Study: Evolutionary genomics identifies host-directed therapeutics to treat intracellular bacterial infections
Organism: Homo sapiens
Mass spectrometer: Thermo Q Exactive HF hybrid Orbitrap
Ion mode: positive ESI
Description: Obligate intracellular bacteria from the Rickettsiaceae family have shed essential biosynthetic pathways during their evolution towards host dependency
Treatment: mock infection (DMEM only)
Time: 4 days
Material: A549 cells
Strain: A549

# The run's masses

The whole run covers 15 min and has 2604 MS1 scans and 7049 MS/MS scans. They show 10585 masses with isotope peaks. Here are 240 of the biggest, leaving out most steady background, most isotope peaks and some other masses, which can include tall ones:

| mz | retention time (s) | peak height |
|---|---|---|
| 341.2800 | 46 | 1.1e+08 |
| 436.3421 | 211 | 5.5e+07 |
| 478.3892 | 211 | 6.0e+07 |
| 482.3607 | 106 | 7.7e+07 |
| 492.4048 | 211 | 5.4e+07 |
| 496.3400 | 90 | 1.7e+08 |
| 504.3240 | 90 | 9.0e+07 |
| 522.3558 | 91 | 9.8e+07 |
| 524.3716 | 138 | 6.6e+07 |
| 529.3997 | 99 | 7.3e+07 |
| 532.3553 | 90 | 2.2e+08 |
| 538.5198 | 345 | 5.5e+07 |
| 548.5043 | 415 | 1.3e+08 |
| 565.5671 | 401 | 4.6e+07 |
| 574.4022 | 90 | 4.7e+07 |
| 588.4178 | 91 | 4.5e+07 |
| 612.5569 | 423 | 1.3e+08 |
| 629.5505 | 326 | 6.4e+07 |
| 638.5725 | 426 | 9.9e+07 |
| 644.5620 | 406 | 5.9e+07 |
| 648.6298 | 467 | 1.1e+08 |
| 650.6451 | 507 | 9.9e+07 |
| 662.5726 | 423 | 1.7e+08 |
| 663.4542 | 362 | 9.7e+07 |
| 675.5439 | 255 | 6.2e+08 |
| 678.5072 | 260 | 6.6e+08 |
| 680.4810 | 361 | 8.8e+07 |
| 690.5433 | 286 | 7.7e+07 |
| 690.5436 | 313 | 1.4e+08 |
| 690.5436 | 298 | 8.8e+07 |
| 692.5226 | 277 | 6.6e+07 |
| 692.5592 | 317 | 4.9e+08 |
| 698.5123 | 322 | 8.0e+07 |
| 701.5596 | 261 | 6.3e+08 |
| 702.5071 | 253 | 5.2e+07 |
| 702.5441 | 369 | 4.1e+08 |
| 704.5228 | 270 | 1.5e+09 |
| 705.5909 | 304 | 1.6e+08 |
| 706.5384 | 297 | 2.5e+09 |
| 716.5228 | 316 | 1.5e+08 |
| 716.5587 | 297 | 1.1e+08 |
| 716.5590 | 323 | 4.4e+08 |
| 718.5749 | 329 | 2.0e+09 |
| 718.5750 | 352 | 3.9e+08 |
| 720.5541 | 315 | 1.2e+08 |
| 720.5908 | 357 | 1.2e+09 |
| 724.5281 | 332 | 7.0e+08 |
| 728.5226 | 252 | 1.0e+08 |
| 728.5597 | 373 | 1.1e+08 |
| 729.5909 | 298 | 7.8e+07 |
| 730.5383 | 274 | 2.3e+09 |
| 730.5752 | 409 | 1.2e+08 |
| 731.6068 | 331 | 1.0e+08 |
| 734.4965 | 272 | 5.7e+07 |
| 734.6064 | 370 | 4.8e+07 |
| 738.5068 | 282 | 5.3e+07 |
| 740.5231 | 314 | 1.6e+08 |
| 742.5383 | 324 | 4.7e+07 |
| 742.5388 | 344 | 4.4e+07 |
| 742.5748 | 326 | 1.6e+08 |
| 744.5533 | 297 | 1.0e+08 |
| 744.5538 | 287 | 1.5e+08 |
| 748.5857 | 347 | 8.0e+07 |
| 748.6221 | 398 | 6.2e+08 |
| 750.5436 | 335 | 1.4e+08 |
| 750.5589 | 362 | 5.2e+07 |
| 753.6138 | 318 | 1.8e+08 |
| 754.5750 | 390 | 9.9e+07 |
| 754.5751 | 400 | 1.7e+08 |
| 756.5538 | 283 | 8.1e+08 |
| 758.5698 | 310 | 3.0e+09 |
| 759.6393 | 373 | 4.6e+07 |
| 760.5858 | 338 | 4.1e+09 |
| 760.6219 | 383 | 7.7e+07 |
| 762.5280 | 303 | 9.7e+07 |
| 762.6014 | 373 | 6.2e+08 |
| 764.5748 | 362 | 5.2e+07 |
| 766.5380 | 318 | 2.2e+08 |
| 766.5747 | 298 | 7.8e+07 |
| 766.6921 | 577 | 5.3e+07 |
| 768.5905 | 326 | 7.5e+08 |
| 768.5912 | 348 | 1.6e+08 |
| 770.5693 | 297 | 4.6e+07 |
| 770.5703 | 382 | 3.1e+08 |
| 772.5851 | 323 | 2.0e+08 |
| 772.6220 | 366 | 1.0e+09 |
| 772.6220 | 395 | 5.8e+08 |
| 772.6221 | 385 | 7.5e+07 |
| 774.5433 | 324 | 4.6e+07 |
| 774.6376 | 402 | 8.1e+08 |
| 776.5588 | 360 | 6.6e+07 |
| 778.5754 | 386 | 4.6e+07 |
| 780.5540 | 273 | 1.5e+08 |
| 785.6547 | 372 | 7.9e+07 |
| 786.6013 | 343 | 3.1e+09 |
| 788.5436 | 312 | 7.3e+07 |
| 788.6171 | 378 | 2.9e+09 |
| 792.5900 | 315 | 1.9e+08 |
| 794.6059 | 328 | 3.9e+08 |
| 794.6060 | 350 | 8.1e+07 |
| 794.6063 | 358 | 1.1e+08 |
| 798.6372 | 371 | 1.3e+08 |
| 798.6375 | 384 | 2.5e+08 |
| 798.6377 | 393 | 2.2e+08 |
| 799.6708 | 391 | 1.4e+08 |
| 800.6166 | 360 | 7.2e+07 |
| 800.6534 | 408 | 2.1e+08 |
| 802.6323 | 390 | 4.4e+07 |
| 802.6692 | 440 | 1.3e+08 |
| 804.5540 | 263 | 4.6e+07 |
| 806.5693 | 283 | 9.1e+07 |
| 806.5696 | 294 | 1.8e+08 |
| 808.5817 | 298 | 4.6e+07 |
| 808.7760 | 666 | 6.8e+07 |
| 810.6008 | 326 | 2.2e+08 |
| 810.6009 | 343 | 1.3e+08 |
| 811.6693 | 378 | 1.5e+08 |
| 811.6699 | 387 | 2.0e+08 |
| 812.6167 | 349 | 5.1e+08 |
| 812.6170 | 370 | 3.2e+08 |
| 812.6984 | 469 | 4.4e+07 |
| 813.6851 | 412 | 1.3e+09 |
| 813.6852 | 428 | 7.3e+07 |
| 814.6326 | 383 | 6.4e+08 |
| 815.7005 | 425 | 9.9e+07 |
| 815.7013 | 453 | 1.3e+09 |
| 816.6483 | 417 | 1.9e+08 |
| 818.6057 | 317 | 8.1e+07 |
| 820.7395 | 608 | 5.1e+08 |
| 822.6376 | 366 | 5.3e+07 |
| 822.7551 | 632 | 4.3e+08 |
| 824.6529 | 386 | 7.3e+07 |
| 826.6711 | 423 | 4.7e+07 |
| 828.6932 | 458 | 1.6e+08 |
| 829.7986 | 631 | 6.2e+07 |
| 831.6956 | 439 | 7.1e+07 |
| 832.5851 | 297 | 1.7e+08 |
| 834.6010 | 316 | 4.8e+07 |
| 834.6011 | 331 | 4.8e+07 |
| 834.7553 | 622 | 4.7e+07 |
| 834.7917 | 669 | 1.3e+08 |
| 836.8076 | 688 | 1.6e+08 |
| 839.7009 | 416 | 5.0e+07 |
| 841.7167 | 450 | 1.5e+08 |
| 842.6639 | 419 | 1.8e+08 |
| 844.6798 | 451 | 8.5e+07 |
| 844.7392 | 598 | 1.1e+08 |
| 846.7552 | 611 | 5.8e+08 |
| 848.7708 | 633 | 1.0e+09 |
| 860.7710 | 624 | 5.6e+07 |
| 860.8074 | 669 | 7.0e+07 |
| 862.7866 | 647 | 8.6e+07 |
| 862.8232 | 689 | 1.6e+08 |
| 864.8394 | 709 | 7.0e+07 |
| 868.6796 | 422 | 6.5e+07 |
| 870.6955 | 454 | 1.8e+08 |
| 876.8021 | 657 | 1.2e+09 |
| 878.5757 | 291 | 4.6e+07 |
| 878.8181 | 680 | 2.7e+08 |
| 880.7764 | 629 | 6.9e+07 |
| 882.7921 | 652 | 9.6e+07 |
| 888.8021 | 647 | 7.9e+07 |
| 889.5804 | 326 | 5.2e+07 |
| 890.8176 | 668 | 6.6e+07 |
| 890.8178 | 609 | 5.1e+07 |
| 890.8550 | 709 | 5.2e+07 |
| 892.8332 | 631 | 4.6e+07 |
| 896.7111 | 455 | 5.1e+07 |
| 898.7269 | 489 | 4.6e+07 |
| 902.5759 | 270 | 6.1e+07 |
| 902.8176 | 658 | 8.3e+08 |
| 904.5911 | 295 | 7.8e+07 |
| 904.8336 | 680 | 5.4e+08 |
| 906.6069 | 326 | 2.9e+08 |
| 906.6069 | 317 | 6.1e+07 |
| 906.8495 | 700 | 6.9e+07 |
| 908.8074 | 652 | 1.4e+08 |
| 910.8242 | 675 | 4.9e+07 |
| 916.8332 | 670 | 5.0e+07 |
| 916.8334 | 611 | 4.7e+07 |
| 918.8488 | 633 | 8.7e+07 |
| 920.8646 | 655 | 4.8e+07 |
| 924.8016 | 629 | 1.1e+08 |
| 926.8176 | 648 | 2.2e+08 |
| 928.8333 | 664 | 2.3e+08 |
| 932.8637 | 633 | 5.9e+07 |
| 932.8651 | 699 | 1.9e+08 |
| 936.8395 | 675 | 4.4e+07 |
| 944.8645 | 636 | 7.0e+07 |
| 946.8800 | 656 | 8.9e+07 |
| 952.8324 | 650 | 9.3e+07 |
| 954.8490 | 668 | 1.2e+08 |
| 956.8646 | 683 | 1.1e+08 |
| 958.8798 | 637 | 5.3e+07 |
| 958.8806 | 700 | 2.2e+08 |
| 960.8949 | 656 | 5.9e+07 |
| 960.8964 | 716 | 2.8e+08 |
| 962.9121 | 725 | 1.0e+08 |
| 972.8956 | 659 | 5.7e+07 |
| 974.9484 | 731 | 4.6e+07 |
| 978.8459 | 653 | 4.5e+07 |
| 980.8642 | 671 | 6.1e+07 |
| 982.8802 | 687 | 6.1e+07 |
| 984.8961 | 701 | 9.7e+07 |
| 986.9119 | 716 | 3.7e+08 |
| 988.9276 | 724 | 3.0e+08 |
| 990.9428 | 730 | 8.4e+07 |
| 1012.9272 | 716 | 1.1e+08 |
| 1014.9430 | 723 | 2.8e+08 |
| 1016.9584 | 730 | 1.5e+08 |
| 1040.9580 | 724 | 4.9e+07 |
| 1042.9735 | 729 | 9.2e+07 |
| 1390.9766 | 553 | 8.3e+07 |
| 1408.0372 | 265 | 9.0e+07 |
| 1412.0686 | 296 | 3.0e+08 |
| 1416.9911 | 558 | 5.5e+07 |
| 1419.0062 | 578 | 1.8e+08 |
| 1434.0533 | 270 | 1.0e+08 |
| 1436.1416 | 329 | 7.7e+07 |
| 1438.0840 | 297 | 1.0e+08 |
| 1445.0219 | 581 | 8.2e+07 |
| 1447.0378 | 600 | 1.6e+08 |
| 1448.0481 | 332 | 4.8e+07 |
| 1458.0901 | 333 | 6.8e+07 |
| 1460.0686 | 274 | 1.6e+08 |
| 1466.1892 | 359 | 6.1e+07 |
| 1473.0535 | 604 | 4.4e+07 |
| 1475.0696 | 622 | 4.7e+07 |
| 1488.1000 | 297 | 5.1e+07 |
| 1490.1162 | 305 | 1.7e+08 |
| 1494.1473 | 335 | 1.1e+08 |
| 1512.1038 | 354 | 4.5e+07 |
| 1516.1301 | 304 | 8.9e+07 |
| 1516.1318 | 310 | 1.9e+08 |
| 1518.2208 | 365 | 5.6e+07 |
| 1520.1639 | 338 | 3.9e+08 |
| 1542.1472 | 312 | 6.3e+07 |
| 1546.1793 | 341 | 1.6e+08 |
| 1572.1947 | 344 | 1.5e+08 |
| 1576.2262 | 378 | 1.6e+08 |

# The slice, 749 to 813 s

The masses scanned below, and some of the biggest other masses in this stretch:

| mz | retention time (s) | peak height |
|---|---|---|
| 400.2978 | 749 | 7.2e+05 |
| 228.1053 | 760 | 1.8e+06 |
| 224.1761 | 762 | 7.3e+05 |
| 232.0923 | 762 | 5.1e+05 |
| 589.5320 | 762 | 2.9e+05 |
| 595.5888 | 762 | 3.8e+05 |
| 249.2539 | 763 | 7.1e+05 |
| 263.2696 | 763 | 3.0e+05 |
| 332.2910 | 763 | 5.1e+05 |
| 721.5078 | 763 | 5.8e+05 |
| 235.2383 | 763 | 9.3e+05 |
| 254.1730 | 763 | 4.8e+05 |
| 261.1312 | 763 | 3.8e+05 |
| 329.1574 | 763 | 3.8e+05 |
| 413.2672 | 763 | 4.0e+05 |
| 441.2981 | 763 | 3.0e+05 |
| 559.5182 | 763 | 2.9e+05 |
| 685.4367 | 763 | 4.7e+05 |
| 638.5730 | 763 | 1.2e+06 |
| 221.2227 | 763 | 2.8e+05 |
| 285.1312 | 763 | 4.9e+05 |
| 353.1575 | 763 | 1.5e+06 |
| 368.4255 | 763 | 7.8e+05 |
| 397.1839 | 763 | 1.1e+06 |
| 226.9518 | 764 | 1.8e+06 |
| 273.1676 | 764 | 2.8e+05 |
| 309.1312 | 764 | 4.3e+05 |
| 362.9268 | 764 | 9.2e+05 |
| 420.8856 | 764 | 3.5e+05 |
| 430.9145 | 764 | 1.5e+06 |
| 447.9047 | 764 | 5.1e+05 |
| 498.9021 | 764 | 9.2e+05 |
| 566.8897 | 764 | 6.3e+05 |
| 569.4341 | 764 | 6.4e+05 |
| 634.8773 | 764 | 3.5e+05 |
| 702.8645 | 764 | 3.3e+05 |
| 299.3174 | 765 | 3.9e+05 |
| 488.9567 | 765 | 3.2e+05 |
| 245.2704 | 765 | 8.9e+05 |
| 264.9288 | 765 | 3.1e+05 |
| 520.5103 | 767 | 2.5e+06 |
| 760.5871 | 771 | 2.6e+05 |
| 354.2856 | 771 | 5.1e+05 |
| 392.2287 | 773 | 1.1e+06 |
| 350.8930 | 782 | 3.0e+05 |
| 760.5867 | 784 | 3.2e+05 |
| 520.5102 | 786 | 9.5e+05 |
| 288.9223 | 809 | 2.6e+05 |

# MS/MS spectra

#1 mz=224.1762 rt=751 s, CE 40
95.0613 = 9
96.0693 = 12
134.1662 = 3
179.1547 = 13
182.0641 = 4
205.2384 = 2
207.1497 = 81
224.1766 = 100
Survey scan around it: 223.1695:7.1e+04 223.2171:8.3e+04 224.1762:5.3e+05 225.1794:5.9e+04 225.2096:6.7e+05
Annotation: The ion is C12H22N3O+. Confidence 0.96.
Peak formulas, by exact mass: m/z 95.0613 C5H7N2+; m/z 179.1547 C11H19N2+; m/z 207.1497 C12H19N2O+; m/z 224.1766 precursor

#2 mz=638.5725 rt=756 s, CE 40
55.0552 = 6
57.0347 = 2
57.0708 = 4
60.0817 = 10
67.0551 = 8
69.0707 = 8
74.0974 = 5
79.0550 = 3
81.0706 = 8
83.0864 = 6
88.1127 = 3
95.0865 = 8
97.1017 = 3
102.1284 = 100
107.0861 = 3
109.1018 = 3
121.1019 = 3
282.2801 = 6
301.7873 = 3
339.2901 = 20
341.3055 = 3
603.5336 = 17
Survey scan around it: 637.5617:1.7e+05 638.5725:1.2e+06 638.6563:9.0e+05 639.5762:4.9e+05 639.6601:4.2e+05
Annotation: The ion is C39H76NO5+. Confidence 1.00. Class: Glycerolipids.
Peak formulas, by exact mass: m/z 55.0552 C4H7+; m/z 57.0708 C4H9+; m/z 67.0551 C5H7+; m/z 69.0707 C5H9+; m/z 81.0706 C6H9+; m/z 83.0864 C6H11+; m/z 95.0865 C7H11+; m/z 282.2801 C18H36NO+

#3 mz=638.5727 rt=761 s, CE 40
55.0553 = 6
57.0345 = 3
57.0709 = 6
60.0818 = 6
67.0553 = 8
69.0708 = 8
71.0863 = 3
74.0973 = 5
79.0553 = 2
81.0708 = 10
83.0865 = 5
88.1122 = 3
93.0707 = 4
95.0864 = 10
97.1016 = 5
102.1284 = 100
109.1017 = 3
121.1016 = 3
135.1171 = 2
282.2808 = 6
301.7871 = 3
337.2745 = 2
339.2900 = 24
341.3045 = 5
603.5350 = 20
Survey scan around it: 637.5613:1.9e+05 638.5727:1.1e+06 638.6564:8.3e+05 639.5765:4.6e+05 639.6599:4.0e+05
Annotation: The ion is C39H76NO5+. Confidence 1.00.
Peak formulas, by exact mass: m/z 55.0553 C4H7+; m/z 57.0709 C4H9+; m/z 67.0553 C5H7+; m/z 69.0708 C5H9+; m/z 81.0708 C6H9+; m/z 83.0865 C6H11+; m/z 95.0864 C7H11+; m/z 97.1016 C7H13+; m/z 282.2808 C18H36NO+

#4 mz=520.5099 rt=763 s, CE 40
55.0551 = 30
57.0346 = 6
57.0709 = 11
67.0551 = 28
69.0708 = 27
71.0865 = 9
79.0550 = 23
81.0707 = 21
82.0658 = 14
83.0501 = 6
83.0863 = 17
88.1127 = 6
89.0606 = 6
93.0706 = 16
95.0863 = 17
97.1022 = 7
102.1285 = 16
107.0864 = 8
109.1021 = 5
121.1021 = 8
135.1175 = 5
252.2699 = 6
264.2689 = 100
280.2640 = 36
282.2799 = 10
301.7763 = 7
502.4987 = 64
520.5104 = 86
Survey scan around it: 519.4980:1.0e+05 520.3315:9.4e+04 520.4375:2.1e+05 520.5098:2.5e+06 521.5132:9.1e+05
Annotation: The fragments point to ceramide: Cer 18:1;O2/16:0, C34H67NO3, [M+H-H2O]+. Double-bond positions are not determined.
Peak formulas, by exact mass: m/z 55.0551 C4H7+; m/z 57.0346 C3H5O+; m/z 57.0709 C4H9+; m/z 67.0551 C5H7+; m/z 69.0708 C5H9+; m/z 71.0865 C5H11+; m/z 79.0550 C6H7+; m/z 81.0707 C6H9+; m/z 82.0658 C5H8N+; m/z 83.0501 C5H7O+; m/z 83.0863 C6H11+; m/z 88.1127 C5H14N+; m/z 93.0706 C7H9+; m/z 95.0863 C7H11+; m/z 97.1022 C7H13+; m/z 102.1285 C6H16N+; m/z 107.0864 C8H11+; m/z 109.1021 C8H13+; m/z 121.1021 C9H13+; m/z 135.1175 C10H15+; m/z 252.2699 C17H34N+; m/z 520.5104 precursor

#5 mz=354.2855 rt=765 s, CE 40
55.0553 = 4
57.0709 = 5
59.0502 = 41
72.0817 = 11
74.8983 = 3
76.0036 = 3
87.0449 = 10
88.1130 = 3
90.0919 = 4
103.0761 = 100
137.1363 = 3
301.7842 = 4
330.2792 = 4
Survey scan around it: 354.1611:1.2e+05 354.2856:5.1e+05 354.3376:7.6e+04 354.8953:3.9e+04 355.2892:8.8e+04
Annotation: Ion C17H40NO6+, likely [M+NH4]+ of C17H36O6; structure open. Confidence 0.92.
Peak formulas, by exact mass: m/z 57.0709 C4H9+; m/z 59.0502 C3H7O+; m/z 87.0449 C4H7O2+; m/z 103.0761 C5H11O2+
Structure candidates for C17H36O6 [M+NH4]+, most likely first: 24% CCCCOCCOCCOCOCCOCCOCCCC; 76% other

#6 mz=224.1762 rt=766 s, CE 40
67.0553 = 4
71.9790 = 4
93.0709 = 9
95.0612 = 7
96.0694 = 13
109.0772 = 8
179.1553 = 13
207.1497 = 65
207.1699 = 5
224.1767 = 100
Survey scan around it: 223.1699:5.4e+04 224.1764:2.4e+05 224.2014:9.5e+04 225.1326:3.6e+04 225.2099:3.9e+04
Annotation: The ion is C12H22N3O+. Confidence 0.96.
Peak formulas, by exact mass: m/z 67.0553 C5H7+; m/z 93.0709 C7H9+; m/z 95.0612 C5H7N2+; m/z 109.0772 C6H9N2+; m/z 179.1553 C11H19N2+; m/z 207.1497 C12H19N2O+; m/z 224.1767 precursor

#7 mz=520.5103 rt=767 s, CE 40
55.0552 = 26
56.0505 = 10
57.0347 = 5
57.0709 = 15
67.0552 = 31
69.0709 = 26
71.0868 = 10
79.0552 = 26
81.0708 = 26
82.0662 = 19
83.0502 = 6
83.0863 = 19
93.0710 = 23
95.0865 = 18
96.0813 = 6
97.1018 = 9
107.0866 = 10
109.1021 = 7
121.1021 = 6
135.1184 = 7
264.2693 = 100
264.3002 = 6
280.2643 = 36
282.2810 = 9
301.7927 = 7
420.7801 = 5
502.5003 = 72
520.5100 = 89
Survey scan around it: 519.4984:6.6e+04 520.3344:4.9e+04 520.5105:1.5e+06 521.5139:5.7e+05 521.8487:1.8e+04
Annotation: Level 3: Cer 18:1;O2/16:0 | C34H67NO3 | [M+H-H2O]+.
Peak formulas, by exact mass: m/z 55.0552 C4H7+; m/z 56.0505 C3H6N+; m/z 57.0347 C3H5O+; m/z 57.0709 C4H9+; m/z 67.0552 C5H7+; m/z 69.0709 C5H9+; m/z 71.0868 C5H11+; m/z 79.0552 C6H7+; m/z 81.0708 C6H9+; m/z 82.0662 C5H8N+; m/z 83.0502 C5H7O+; m/z 83.0863 C6H11+; m/z 93.0710 C7H9+; m/z 95.0865 C7H11+; m/z 96.0813 C6H10N+; m/z 97.1018 C7H13+; m/z 107.0866 C8H11+; m/z 109.1021 C8H13+; m/z 121.1021 C9H13+; m/z 135.1184 C10H15+; m/z 282.2810 C18H36NO+; m/z 502.5003 C34H64NO+; m/z 520.5100 precursor

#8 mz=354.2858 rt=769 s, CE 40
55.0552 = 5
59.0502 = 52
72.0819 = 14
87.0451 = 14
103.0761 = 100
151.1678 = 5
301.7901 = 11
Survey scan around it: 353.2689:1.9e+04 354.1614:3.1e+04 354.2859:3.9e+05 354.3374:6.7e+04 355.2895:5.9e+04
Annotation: Ion C17H40NO6+, likely [M+NH4]+ of C17H36O6; structure open. Confidence 0.92.
Peak formulas, by exact mass: m/z 55.0552 C4H7+; m/z 59.0502 C3H7O+; m/z 87.0451 C4H7O2+; m/z 103.0761 C5H11O2+
Structure candidates for C17H36O6 [M+NH4]+, most likely first: 24% CCCCOCCOCCOCOCCOCCOCCCC; 76% other

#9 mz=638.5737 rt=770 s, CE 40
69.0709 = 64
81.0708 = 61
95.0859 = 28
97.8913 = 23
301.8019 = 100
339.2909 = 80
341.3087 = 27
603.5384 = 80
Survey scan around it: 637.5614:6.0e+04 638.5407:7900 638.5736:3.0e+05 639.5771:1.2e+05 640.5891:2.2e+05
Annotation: [M+NH4]+ of DG 18:1_18:1, C39H72O5 (rule-based lipid annotation).
Peak formulas, by exact mass: m/z 69.0709 C5H9+; m/z 81.0708 C6H9+; m/z 95.0859 C7H11+; m/z 339.2909 C21H39O3+; m/z 603.5384 C39H71O4+

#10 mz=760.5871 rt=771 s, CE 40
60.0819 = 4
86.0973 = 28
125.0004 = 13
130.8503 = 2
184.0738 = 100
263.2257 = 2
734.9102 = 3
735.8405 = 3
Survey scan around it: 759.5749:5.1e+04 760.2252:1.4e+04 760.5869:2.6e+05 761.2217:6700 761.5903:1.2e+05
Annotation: phosphatidylcholine; PC 34:1; C42H82NO8P; [M+H]+.
Peak formulas, by exact mass: m/z 86.0973 C5H12N+; m/z 125.0004 C2H6O4P+; m/z 184.0738 C5H15NO4P+

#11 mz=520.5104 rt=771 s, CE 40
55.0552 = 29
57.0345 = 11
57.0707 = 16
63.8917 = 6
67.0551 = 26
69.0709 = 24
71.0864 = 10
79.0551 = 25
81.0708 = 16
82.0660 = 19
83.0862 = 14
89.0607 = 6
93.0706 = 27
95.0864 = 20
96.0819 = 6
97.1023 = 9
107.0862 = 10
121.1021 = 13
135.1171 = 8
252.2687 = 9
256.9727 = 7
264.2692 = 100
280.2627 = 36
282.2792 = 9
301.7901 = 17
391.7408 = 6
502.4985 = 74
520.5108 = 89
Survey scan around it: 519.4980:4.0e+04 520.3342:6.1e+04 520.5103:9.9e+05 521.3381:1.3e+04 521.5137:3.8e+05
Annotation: Lipid: Cer 18:1;O2/16:0 (C34H67NO3, [M+H-H2O]+).
Peak formulas, by exact mass: m/z 55.0552 C4H7+; m/z 57.0345 C3H5O+; m/z 57.0707 C4H9+; m/z 67.0551 C5H7+; m/z 69.0709 C5H9+; m/z 71.0864 C5H11+; m/z 79.0551 C6H7+; m/z 81.0708 C6H9+; m/z 82.0660 C5H8N+; m/z 83.0862 C6H11+; m/z 93.0706 C7H9+; m/z 95.0864 C7H11+; m/z 96.0819 C6H10N+; m/z 97.1023 C7H13+; m/z 107.0862 C8H11+; m/z 121.1021 C9H13+; m/z 135.1171 C10H15+; m/z 520.5108 precursor

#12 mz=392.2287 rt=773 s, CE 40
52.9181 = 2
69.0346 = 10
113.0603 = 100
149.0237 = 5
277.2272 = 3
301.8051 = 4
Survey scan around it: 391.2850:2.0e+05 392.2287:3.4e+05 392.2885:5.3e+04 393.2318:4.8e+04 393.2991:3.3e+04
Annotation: Ion C18H34NO8+, likely [M+NH4]+ of C18H30O8; structure open. Confidence 0.98.
Peak formulas, by exact mass: m/z 69.0346 C4H5O+; m/z 113.0603 C6H9O2+; m/z 149.0237 C8H5O3+
Structure candidates for C18H30O8 [M+NH4]+, most likely first: 53% C=C(C)C(=O)OCCOCCOCCOCCOCCOC(=O)C(=C)C; 47% other

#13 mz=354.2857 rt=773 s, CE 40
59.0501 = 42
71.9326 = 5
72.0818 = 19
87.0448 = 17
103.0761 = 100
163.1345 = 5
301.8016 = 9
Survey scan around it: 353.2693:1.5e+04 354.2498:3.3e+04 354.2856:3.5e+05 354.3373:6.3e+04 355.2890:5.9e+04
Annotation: Ion C17H40NO6+, likely [M+NH4]+ of C17H36O6; structure open. Confidence 0.92.
Peak formulas, by exact mass: m/z 59.0501 C3H7O+; m/z 87.0448 C4H7O2+; m/z 103.0761 C5H11O2+; m/z 163.1345 C8H19O3+
Structure candidates for C17H36O6 [M+NH4]+, most likely first: 24% CCCCOCCOCCOCOCCOCCOCCCC; 76% other

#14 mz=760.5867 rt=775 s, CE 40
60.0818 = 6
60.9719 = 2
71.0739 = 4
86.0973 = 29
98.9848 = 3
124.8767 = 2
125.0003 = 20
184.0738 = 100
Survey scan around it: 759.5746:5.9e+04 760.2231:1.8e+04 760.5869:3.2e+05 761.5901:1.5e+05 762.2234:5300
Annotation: [M+H]+ of PC 34:1, C42H82NO8P (rule-based lipid annotation).
Peak formulas, by exact mass: m/z 60.0818 C3H10N+; m/z 86.0973 C5H12N+; m/z 125.0003 C2H6O4P+; m/z 184.0738 C5H15NO4P+

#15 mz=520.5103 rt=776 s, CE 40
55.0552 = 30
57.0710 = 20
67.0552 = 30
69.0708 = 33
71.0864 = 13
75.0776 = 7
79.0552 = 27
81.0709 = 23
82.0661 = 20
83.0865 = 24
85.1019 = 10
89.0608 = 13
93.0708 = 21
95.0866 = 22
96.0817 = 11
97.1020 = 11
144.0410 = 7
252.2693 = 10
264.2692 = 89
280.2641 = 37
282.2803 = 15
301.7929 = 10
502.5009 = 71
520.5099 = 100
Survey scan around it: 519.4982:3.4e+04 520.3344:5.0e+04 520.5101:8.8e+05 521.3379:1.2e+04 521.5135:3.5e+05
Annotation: Cer 18:1;O2/16:0, C34H67NO3, [M+H-H2O]+; ceramide by its class-specific fragments.
Peak formulas, by exact mass: m/z 55.0552 C4H7+; m/z 57.0710 C4H9+; m/z 67.0552 C5H7+; m/z 69.0708 C5H9+; m/z 71.0864 C5H11+; m/z 79.0552 C6H7+; m/z 81.0709 C6H9+; m/z 82.0661 C5H8N+; m/z 83.0865 C6H11+; m/z 85.1019 C6H13+; m/z 93.0708 C7H9+; m/z 95.0866 C7H11+; m/z 96.0817 C6H10N+; m/z 97.1020 C7H13+; m/z 252.2693 C17H34N+; m/z 282.2803 C18H36NO+; m/z 502.5009 C34H64NO+; m/z 520.5099 precursor

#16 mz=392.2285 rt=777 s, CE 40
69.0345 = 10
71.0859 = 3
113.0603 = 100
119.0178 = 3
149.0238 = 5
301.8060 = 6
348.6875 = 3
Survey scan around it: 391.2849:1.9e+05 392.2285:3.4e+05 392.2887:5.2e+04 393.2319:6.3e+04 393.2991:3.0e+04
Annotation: Ion C18H34NO8+, likely [M+NH4]+ of C18H30O8; structure open. Confidence 0.98.
Peak formulas, by exact mass: m/z 69.0345 C4H5O+; m/z 113.0603 C6H9O2+; m/z 149.0238 C8H5O3+
Structure candidates for C18H30O8 [M+NH4]+, most likely first: 53% C=C(C)C(=O)OCCOCCOCCOCCOCCOC(=O)C(=C)C; 47% other

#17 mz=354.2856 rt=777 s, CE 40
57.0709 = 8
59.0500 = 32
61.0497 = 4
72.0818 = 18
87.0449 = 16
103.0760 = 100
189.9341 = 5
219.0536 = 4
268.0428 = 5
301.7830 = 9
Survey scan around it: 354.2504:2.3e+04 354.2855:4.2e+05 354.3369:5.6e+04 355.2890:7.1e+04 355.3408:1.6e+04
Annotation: Ion C17H40NO6+, likely [M+NH4]+ of C17H36O6; structure open. Confidence 0.91.
Peak formulas, by exact mass: m/z 57.0709 C4H9+; m/z 59.0500 C3H7O+; m/z 87.0449 C4H7O2+; m/z 103.0760 C5H11O2+
Structure candidates for C17H36O6 [M+NH4]+, most likely first: 24% CCCCOCCOCCOCOCCOCCOCCCC; 76% other

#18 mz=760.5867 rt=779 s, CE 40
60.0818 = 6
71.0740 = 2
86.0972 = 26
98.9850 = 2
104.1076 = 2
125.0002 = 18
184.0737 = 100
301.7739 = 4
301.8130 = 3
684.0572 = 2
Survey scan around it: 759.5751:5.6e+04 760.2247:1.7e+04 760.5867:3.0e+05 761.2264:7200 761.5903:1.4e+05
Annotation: Fragments are those of a phosphatidylcholine. Mass fits PC 34:1, C42H82NO8P, as [M+H]+.
Peak formulas, by exact mass: m/z 60.0818 C3H10N+; m/z 86.0972 C5H12N+; m/z 125.0002 C2H6O4P+; m/z 184.0737 C5H15NO4P+

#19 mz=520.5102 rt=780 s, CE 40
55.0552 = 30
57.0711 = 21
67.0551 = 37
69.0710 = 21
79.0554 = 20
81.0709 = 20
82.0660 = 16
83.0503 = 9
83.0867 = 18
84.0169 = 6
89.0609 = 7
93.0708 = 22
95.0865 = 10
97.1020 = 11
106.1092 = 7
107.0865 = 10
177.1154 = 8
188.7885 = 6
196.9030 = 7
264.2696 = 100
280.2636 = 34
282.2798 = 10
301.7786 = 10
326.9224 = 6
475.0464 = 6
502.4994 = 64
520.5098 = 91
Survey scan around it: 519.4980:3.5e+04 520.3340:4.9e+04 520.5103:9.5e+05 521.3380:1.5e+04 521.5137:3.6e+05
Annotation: [M+H-H2O]+ of Cer 18:1;O2/16:0, C34H67NO3 (rule-based lipid annotation). Double-bond positions are not determined.
Peak formulas, by exact mass: m/z 55.0552 C4H7+; m/z 57.0711 C4H9+; m/z 67.0551 C5H7+; m/z 69.0710 C5H9+; m/z 79.0554 C6H7+; m/z 81.0709 C6H9+; m/z 82.0660 C5H8N+; m/z 83.0503 C5H7O+; m/z 83.0867 C6H11+; m/z 93.0708 C7H9+; m/z 95.0865 C7H11+; m/z 97.1020 C7H13+; m/z 107.0865 C8H11+; m/z 264.2696 C18H34N+; m/z 520.5098 precursor

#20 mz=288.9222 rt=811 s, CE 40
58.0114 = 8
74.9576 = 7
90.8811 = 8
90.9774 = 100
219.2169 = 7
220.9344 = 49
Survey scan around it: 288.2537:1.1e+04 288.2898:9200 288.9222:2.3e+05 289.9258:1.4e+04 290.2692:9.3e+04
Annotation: Likely inorganic or metal-containing ion. Confidence 0.65.

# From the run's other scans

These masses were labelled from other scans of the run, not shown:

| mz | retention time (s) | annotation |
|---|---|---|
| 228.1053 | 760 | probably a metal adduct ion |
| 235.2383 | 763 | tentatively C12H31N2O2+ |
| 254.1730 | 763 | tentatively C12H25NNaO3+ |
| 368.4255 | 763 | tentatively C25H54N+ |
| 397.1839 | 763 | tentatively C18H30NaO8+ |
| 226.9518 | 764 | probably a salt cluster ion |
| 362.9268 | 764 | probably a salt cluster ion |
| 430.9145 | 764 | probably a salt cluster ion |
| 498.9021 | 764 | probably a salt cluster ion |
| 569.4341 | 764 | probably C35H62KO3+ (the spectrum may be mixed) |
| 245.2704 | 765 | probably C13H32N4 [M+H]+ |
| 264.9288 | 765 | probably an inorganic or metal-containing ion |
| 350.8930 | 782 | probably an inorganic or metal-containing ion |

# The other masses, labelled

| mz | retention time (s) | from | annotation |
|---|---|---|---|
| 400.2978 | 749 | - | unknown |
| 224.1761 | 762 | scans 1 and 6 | C12H22N3O+ |
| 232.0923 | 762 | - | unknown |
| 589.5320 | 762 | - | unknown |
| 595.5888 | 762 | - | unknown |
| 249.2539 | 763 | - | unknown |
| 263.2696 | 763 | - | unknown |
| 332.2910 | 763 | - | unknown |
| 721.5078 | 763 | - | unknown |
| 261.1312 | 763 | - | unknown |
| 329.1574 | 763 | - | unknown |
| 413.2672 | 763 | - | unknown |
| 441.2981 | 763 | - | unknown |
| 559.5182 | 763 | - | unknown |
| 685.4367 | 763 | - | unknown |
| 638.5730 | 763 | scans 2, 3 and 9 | DG 18:1_18:1, C39H72O5 [M+NH4]+ |
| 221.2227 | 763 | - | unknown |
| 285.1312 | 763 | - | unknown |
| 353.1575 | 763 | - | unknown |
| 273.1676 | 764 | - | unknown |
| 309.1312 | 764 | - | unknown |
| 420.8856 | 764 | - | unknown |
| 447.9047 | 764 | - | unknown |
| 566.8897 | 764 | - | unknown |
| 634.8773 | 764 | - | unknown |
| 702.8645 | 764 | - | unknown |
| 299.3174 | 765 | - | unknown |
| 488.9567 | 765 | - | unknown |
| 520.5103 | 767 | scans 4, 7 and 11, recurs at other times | Cer 18:1;O2/16:0, C34H67NO3 [M+H-H2O]+ (perhaps background, or a peak's tail) |
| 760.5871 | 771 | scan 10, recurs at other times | PC 34:1, C42H82NO8P [M+H]+ (perhaps background, or a peak's tail) |
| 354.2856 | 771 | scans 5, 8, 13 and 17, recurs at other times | probably C17H36O6 [M+NH4]+ (perhaps background, or a peak's tail) |
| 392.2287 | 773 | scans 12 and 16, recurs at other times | probably C18H30O8 [M+NH4]+ (perhaps background, or a peak's tail) |
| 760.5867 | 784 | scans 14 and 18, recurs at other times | PC 34:1, C42H82NO8P [M+H]+ (perhaps background, or a peak's tail) |
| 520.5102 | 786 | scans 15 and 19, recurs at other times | Cer 18:1;O2/16:0, C34H67NO3 [M+H-H2O]+ (perhaps background, or a peak's tail) |
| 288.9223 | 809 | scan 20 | probably an inorganic or metal-containing ion |